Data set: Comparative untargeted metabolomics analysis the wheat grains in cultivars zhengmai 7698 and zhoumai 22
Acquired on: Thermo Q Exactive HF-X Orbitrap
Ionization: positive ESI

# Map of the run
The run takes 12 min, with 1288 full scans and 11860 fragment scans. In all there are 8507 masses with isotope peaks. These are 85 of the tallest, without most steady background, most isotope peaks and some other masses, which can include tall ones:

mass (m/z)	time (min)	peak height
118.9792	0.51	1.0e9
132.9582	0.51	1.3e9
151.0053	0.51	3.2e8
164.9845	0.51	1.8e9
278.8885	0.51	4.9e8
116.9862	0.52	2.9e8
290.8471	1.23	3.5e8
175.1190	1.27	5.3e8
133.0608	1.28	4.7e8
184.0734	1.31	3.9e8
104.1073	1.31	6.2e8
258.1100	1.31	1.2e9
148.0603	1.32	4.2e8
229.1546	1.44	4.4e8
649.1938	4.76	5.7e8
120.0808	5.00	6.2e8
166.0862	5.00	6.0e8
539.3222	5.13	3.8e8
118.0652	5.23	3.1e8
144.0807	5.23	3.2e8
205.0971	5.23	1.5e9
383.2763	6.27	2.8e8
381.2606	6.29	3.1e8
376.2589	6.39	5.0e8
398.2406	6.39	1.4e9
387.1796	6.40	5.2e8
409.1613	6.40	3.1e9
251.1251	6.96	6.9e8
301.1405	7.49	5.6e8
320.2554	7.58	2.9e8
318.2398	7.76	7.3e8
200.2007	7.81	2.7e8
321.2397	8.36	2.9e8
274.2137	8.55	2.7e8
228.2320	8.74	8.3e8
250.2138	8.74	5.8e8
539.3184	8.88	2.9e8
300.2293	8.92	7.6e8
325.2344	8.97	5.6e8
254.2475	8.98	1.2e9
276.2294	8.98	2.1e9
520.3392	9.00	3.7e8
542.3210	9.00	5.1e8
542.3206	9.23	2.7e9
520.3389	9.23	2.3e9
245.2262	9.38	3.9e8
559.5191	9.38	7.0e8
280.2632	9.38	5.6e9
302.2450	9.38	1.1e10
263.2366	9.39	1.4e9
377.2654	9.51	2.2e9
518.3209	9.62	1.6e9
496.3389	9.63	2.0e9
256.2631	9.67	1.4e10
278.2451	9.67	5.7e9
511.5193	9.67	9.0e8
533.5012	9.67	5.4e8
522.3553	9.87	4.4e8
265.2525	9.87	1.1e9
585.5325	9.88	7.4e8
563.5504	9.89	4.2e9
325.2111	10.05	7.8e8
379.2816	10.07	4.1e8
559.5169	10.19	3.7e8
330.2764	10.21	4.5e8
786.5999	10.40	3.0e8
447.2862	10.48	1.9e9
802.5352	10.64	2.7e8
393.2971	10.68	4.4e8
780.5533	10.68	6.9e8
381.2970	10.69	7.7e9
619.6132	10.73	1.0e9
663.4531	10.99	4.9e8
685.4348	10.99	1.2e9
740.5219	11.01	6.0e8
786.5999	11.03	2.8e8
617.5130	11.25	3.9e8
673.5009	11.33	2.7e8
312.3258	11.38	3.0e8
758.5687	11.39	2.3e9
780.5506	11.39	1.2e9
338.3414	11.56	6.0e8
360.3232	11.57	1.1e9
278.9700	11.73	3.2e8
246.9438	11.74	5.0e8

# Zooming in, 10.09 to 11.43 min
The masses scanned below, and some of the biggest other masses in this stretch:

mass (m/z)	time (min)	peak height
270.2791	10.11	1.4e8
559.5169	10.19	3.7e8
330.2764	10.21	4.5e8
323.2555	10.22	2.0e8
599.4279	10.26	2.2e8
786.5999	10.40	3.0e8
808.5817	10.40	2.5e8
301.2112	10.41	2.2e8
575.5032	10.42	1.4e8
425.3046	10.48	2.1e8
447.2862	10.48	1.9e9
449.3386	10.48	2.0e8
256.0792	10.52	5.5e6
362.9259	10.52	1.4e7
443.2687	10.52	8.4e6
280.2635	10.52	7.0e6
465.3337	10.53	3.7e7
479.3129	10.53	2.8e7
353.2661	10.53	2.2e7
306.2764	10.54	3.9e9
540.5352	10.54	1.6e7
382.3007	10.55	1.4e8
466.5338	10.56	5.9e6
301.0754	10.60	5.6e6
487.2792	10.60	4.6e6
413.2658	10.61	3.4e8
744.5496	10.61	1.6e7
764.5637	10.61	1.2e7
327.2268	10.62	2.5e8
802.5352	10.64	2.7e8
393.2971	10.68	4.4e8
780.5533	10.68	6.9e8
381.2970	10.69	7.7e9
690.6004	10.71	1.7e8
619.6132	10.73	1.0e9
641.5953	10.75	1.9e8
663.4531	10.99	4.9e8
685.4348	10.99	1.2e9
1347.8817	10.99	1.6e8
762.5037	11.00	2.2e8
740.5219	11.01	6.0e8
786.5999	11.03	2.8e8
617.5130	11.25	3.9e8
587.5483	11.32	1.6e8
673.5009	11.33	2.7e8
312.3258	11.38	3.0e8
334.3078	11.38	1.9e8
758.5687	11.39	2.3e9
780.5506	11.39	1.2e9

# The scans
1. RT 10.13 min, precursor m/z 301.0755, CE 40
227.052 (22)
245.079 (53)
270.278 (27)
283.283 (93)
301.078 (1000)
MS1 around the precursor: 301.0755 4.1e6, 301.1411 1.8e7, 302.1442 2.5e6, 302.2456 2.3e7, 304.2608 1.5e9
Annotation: Best ion formula, uncertain: C14H13N4O2S+. The spectrum may be mixed.

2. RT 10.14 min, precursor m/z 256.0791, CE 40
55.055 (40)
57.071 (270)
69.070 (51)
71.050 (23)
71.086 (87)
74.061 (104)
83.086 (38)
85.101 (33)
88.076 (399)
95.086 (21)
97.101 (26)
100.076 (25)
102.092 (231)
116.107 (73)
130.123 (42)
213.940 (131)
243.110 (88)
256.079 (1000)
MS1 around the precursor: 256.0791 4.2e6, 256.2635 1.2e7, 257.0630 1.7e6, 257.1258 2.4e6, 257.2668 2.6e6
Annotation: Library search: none. Formula candidates: C15H14NOS+ 0.60; C9H15NNaO6+ 0.39. The first would be C15H13NOS as [M+H]+. If C15H14NOS+: fragment formulas: 74.061 C3H8NO+, 71.050 C4H7O+, 69.070 C5H9+, 55.055 C4H7+. The spectrum may be mixed.

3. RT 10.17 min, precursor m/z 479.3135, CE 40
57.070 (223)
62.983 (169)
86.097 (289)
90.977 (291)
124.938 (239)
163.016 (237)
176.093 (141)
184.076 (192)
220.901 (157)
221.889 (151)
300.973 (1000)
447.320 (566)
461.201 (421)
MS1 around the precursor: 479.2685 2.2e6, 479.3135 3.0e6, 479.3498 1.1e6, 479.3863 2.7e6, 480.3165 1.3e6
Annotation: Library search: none. No confident formula. By mass alone: 86.097 C5H12N+, 57.070 C4H9+. The spectrum may be mixed.

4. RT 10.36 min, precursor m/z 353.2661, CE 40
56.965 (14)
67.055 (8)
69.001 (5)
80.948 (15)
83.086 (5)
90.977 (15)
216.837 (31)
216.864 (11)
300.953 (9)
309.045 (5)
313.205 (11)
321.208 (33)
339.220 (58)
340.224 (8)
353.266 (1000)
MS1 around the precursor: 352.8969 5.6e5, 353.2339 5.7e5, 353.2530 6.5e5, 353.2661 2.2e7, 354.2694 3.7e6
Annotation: Best ion formula, uncertain: C19H38NaO4+. A better scan would help confirm this.

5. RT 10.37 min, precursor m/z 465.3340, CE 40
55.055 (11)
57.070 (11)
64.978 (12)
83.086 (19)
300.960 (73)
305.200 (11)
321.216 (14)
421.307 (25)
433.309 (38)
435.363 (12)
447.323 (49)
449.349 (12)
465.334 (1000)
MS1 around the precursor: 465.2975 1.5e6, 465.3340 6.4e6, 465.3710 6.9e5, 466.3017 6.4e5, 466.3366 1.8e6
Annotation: Best ion formula, uncertain: C29H46NaO3+. Class: Steroids and steroid derivatives. Another ion of the same compound would help confirm this.
Peak formulas, by exact mass:
- 55.055 = C4H7+
- 57.070 = C4H9+
- 83.086 = C6H11+
- 421.307 = C27H42NaO2+ (C2H4O lost)
- 433.309 = C28H42NaO2+ (CH4O lost)
- 447.323 = C29H44NaO2+ (H2O lost)
- 465.334 = precursor

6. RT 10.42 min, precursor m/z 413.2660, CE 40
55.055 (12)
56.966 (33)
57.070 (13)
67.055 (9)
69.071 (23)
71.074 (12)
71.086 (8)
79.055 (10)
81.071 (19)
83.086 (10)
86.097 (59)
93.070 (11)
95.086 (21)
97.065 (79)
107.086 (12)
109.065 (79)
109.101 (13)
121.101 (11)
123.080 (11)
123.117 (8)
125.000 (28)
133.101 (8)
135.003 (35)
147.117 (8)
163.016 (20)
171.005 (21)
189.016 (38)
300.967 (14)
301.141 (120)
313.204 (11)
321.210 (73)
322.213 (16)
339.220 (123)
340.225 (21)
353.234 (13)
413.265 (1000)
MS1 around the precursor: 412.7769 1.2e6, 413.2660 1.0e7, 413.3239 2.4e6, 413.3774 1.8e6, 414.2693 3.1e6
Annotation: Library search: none. No confident formula. By mass alone: 147.117 C11H15+, 133.101 C10H13+, 123.117 C9H15+, 121.101 C9H13+, 109.101 C8H13+, 109.065 C7H9O+, 107.086 C8H11+, 97.065 C6H9O+, 95.086 C7H11+, 93.070 C7H9+, 86.097 C5H12N+, 83.086 C6H11+, 81.071 C6H9+, 79.055 C6H7+, 71.086 C5H11+, 69.071 C5H9+, 67.055 C5H7+, 57.070 C4H9+, 55.055 C4H7+.

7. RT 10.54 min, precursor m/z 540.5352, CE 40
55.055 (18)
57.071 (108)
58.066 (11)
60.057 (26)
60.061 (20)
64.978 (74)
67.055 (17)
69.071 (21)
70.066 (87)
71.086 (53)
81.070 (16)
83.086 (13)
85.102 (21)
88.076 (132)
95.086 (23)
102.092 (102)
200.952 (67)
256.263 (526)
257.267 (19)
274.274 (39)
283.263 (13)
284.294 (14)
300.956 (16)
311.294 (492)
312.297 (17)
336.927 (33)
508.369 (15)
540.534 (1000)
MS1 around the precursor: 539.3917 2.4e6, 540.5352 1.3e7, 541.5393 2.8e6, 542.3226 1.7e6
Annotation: The ion is C34H70NO3+.
Peak formulas, by exact mass:
- 57.071 = C4H9+
- 70.066 = C4H8N+
- 71.086 = C5H11+
- 85.102 = C6H13+
- 88.076 = C4H10NO+
- 95.086 = C7H11+
- 102.092 = C5H12NO+
- 256.263 = C16H34NO+
- 274.274 = C16H36NO2+
- 311.294 = C20H39O2+
- 540.534 = precursor
Ranked candidates for C34H69NO3 [M+H]+:
- 2-[dodecyl(2-hydroxyethyl)amino]ethyl octadecanoate, CCCCCCCCCCCCCCCCCC(=O)OCCN(CCO)CCCCCCCCCCCC 0.14
- not listed 0.86

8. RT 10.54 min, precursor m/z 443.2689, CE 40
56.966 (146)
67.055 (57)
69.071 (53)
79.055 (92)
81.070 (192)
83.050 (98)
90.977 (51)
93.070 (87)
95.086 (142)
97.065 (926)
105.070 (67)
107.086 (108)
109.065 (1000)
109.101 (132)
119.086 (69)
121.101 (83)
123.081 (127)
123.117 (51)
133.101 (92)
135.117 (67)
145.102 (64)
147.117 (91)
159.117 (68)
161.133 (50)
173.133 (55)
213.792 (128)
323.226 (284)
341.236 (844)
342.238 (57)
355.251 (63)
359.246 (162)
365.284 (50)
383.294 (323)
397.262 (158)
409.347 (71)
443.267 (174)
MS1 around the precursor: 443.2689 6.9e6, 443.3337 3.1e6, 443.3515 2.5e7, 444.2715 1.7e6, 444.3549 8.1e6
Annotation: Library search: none. Formula candidates: C23H40ClN2O4+ 0.09. By mass alone: 173.133 C13H17+, 159.117 C12H15+, 147.117 C11H15+, 145.102 C11H13+, 135.117 C10H15+, 133.101 C10H13+, 123.117 C9H15+, 123.081 C8H11O+, 121.101 C9H13+, 119.086 C9H11+, 109.101 C8H13+, 109.065 C7H9O+, 107.086 C8H11+, 105.070 C8H9+, 97.065 C6H9O+, 95.086 C7H11+, 93.070 C7H9+, 83.050 C5H7O+, 81.070 C6H9+, 79.055 C6H7+, 69.071 C5H9+, 67.055 C5H7+. The spectrum may be mixed.

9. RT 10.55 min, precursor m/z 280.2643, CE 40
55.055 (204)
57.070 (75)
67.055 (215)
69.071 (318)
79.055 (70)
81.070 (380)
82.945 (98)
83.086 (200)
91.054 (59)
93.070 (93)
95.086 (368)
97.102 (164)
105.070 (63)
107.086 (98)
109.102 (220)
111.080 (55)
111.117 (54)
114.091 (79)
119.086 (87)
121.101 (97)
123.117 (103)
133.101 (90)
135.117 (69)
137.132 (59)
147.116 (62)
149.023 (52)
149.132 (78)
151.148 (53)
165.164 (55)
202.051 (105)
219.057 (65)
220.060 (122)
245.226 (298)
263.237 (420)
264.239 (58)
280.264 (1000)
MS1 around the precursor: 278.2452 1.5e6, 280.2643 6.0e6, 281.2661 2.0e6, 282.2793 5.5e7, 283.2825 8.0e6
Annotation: The ion is C18H34NO+. Class: Fatty Acyls.
Peak formulas, by exact mass:
- 55.055 = C4H7+
- 57.070 = C4H9+
- 67.055 = C5H7+
- 69.071 = C5H9+
- 79.055 = C6H7+
- 81.070 = C6H9+
- 83.086 = C6H11+
- 91.054 = C7H7+
- 93.070 = C7H9+
- 95.086 = C7H11+
- 97.102 = C7H13+
- 105.070 = C8H9+
- 107.086 = C8H11+
- 109.102 = C8H13+
- 111.080 = C7H11O+
- 111.117 = C8H15+
- 114.091 = C6H12NO+
- 119.086 = C9H11+
- 121.101 = C9H13+
- 123.117 = C9H15+
- 133.101 = C10H13+
- 135.117 = C10H15+
- 137.132 = C10H17+
- 147.116 = C11H15+
- 149.132 = C11H17+
- 151.148 = C11H19+
- 165.164 = C12H21+
- 245.226 = C18H29+ (H2O + NH3 lost)
- 263.237 = C18H31O+ (NH3 lost)
- 280.264 = precursor

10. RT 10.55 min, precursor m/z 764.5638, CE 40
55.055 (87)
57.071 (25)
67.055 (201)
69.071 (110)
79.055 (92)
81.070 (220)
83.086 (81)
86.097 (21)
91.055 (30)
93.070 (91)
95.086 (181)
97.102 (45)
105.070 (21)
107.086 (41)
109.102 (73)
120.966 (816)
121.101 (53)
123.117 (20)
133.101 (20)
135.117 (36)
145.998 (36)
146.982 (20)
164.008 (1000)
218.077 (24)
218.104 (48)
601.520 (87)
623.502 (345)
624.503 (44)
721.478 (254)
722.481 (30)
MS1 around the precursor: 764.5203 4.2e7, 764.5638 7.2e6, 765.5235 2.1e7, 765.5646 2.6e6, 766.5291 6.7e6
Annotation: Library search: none. No confident formula. By mass alone: 121.101 C9H13+, 109.102 C8H13+, 95.086 C7H11+, 93.070 C7H9+, 83.086 C6H11+, 81.070 C6H9+, 79.055 C6H7+, 69.071 C5H9+, 67.055 C5H7+, 55.055 C4H7+. The spectrum may be mixed.

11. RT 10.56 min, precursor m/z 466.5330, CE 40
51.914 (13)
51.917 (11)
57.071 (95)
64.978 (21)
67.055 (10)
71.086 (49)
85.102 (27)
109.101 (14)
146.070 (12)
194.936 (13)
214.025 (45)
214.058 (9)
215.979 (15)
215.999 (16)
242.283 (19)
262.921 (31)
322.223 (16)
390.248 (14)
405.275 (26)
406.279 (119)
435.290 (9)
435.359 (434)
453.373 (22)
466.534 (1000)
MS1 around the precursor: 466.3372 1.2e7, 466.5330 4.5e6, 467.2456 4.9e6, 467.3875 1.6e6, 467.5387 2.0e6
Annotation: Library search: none. No confident formula. By mass alone: 85.102 C6H13+, 71.086 C5H11+, 57.071 C4H9+. The spectrum may be mixed.

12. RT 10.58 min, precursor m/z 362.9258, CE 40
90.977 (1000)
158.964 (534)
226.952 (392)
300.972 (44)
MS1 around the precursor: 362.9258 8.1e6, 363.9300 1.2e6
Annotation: Likely salt cluster ion.

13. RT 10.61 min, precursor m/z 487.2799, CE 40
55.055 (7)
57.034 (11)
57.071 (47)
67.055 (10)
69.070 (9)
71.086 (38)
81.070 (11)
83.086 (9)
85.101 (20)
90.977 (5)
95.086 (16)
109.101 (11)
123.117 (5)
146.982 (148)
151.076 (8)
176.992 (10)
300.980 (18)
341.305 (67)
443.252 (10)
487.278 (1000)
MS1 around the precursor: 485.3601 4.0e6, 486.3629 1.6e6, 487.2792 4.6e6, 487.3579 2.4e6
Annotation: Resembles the [M+Na]+ spectrum of LPA 18:0 (m/z 461.2639); the precursor differs by +C2H2. Formula C23H45O7P, [M+Na]+. Most simply C2H2 more (two carbons and a double bond), position undetermined. The scaffold is a hypothesis.
Peak formulas, by exact mass:
- 55.055 = C4H7+
- 57.034 = C3H5O+
- 57.071 = C4H9+
- 67.055 = C5H7+
- 69.070 = C5H9+
- 71.086 = C5H11+
- 81.070 = C6H9+
- 83.086 = C6H11+
- 85.101 = C6H13+
- 95.086 = C7H11+
- 109.101 = C8H13+
- 123.117 = C9H15+
- 146.982 = C2H5NaO4P+
- 176.992 = C3H7NaO5P+
- 341.305 = C21H41O3+
- 487.278 = precursor

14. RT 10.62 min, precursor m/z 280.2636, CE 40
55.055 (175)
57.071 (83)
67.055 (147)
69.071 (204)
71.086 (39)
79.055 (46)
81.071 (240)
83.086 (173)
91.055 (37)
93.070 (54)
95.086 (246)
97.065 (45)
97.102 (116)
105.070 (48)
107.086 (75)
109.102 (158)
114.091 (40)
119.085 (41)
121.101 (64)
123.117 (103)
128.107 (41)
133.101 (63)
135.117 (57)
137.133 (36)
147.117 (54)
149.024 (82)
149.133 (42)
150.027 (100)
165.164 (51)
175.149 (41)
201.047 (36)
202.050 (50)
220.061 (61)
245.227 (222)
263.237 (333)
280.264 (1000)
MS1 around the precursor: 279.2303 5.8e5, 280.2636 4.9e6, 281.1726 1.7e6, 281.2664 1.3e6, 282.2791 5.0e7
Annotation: The ion is C18H34NO+. Class: Fatty Acyls.
Peak formulas, by exact mass:
- 55.055 = C4H7+
- 57.071 = C4H9+
- 67.055 = C5H7+
- 69.071 = C5H9+
- 71.086 = C5H11+
- 79.055 = C6H7+
- 81.071 = C6H9+
- 83.086 = C6H11+
- 91.055 = C7H7+
- 93.070 = C7H9+
- 95.086 = C7H11+
- 97.065 = C6H9O+
- 97.102 = C7H13+
- 105.070 = C8H9+
- 107.086 = C8H11+
- 109.102 = C8H13+
- 114.091 = C6H12NO+
- 119.085 = C9H11+
- 121.101 = C9H13+
- 123.117 = C9H15+
- 128.107 = C7H14NO+
- 133.101 = C10H13+
- 135.117 = C10H15+
- 137.133 = C10H17+
- 147.117 = C11H15+
- 149.133 = C11H17+
- 165.164 = C12H21+
- 245.227 = C18H29+ (H2O + NH3 lost)
- 263.237 = C18H31O+ (NH3 lost)
- 280.264 = precursor

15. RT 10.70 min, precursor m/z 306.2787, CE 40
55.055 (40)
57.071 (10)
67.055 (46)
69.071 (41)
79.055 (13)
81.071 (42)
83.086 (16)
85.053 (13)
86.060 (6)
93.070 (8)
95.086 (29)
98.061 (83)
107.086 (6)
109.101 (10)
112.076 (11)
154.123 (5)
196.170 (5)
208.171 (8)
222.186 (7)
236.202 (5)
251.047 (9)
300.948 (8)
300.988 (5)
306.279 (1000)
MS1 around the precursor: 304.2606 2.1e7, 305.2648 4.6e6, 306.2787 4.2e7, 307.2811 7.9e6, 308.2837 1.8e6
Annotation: Likely formula C20H35NO ([M+H]+, ion C20H36NO+).
Peak formulas, by exact mass:
- 55.055 = C4H7+
- 57.071 = C4H9+
- 67.055 = C5H7+
- 69.071 = C5H9+
- 79.055 = C6H7+
- 81.071 = C6H9+
- 83.086 = C6H11+
- 86.060 = C4H8NO+
- 93.070 = C7H9+
- 95.086 = C7H11+
- 98.061 = C5H8NO+
- 107.086 = C8H11+
- 109.101 = C8H13+
- 112.076 = C6H10NO+
- 154.123 = C9H16NO+
- 196.170 = C12H22NO+
- 208.171 = C13H22NO+ (C7H14 lost)
- 222.186 = C14H24NO+ (C6H12 lost)
- 236.202 = C15H26NO+ (C5H10 lost)
- 306.279 = precursor

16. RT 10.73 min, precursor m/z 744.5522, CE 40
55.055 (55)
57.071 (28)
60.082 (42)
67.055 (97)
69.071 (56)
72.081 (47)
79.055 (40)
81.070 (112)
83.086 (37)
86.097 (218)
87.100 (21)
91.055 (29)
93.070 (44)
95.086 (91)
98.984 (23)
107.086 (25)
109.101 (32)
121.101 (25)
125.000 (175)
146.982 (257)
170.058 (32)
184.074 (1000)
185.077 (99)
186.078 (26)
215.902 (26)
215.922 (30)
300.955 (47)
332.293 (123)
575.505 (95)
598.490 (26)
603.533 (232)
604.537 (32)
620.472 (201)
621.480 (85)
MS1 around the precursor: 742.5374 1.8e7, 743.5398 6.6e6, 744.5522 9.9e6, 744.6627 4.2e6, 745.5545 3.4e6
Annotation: The ion is C41H79NO8P+. Class: Glycerophospholipids.
Peak formulas, by exact mass:
- 55.055 = C4H7+
- 60.082 = C3H10N+
- 67.055 = C5H7+
- 69.071 = C5H9+
- 72.081 = C4H10N+
- 81.070 = C6H9+
- 86.097 = C5H12N+
- 93.070 = C7H9+
- 95.086 = C7H11+
- 125.000 = C2H6O4P+
- 184.074 = C5H15NO4P+
- 575.505 = C37H67O4+
- 603.533 = C39H71O4+

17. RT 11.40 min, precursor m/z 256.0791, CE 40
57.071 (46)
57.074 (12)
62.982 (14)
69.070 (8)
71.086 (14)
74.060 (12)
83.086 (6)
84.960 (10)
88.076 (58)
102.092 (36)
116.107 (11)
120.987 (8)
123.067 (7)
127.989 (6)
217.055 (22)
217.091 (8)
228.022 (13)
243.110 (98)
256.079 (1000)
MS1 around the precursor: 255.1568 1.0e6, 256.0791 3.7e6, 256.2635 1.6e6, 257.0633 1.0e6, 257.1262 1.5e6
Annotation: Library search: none. No confident formula. By mass alone: 123.067 C5H7N4+, 102.092 C5H12NO+, 88.076 C4H10NO+, 74.060 C3H8NO+, 71.086 C5H11+, 69.070 C5H9+.

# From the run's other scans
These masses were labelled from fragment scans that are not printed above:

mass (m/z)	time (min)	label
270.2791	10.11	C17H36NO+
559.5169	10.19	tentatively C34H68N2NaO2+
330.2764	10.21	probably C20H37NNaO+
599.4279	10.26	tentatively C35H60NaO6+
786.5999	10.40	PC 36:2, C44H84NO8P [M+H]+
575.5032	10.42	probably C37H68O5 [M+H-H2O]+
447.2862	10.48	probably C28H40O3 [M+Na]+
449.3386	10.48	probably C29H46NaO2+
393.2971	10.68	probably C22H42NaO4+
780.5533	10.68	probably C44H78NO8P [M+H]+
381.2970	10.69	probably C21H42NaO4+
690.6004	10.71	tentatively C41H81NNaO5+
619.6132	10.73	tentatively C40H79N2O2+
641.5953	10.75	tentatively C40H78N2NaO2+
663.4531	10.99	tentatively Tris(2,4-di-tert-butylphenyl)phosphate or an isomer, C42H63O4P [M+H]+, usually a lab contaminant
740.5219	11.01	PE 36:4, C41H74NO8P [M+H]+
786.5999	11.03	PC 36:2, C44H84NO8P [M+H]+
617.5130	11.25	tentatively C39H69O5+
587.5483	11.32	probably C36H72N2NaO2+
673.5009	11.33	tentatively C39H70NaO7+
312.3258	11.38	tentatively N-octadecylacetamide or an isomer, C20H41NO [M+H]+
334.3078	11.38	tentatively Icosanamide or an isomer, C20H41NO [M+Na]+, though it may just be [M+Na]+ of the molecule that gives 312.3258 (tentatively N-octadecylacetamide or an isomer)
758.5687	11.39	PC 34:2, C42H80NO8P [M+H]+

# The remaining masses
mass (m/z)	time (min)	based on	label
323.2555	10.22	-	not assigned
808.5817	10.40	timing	probably [M+Na]+ of the molecule that gives 786.5999 (PC 36:2)
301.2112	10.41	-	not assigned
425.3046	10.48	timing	probably [M+H]+ of the molecule that gives 447.2862 (C28H40O3)
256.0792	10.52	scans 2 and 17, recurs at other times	not assigned (perhaps background, or a peak's tail)
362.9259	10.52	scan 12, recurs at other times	probably a salt cluster ion (perhaps background, or a peak's tail)
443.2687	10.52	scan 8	not assigned
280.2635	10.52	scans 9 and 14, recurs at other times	C18H34NO+ (perhaps background, or a peak's tail)
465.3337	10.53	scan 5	tentatively C29H46NaO3+
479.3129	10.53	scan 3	not assigned
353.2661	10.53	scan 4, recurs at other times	tentatively C19H38NaO4+ (perhaps background, or a peak's tail)
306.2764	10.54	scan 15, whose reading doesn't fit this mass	not assigned
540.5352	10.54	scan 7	C34H70NO3+
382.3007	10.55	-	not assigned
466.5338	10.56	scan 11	not assigned
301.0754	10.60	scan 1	tentatively C14H13N4O2S+ (the spectrum may be mixed)
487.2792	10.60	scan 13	probably C23H45O7P [M+Na]+
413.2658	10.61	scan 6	not assigned
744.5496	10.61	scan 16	C41H79NO8P+
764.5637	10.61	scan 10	not assigned
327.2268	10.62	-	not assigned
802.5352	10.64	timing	probably [M+Na]+ of the molecule that gives 780.5533 (C44H78NO8P)
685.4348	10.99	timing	probably [M+Na]+ of the molecule that gives 663.4531 (tentatively Tris(2,4-di-tert-butylphenyl)phosphate or an isomer), usually a lab contaminant
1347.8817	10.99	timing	probably [2M+Na]+ of the molecule that gives 663.4531 (tentatively Tris(2,4-di-tert-butylphenyl)phosphate or an isomer), usually a lab contaminant
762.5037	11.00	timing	probably [M+Na]+ of the molecule that gives 740.5219 (PE 36:4)
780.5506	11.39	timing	probably [M+Na]+ of the molecule that gives 758.5687 (PC 34:2)

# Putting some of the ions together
- At 10.40 min, 2 masses probably come from one molecule, PC 36:2 (C44H84NO8P): 786.5999 [M+H]+ and 808.5817 [M+Na]+.
- At 10.48 min, 2 masses probably come from one molecule, C28H40O3: 447.2862 [M+Na]+ and 425.3046 [M+H]+.
- At 10.68 min, 2 masses probably come from one molecule, C44H78NO8P: 780.5533 [M+H]+ and 802.5352 [M+Na]+.
- At 10.99 min, 3 masses probably come from one molecule, tentatively Tris(2,4-di-tert-butylphenyl)phosphate or an isomer (C42H63O4P), usually a lab contaminant: 663.4531 [M+H]+, 685.4348 [M+Na]+ and 1347.8817 [2M+Na]+.
- At 11.01 min, 2 masses probably come from one molecule, PE 36:4 (C41H74NO8P): 740.5219 [M+H]+ and 762.5037 [M+Na]+.
- At 11.39 min, 2 masses probably come from one molecule, PC 34:2 (C42H80NO8P): 758.5687 [M+H]+ and 780.5506 [M+Na]+.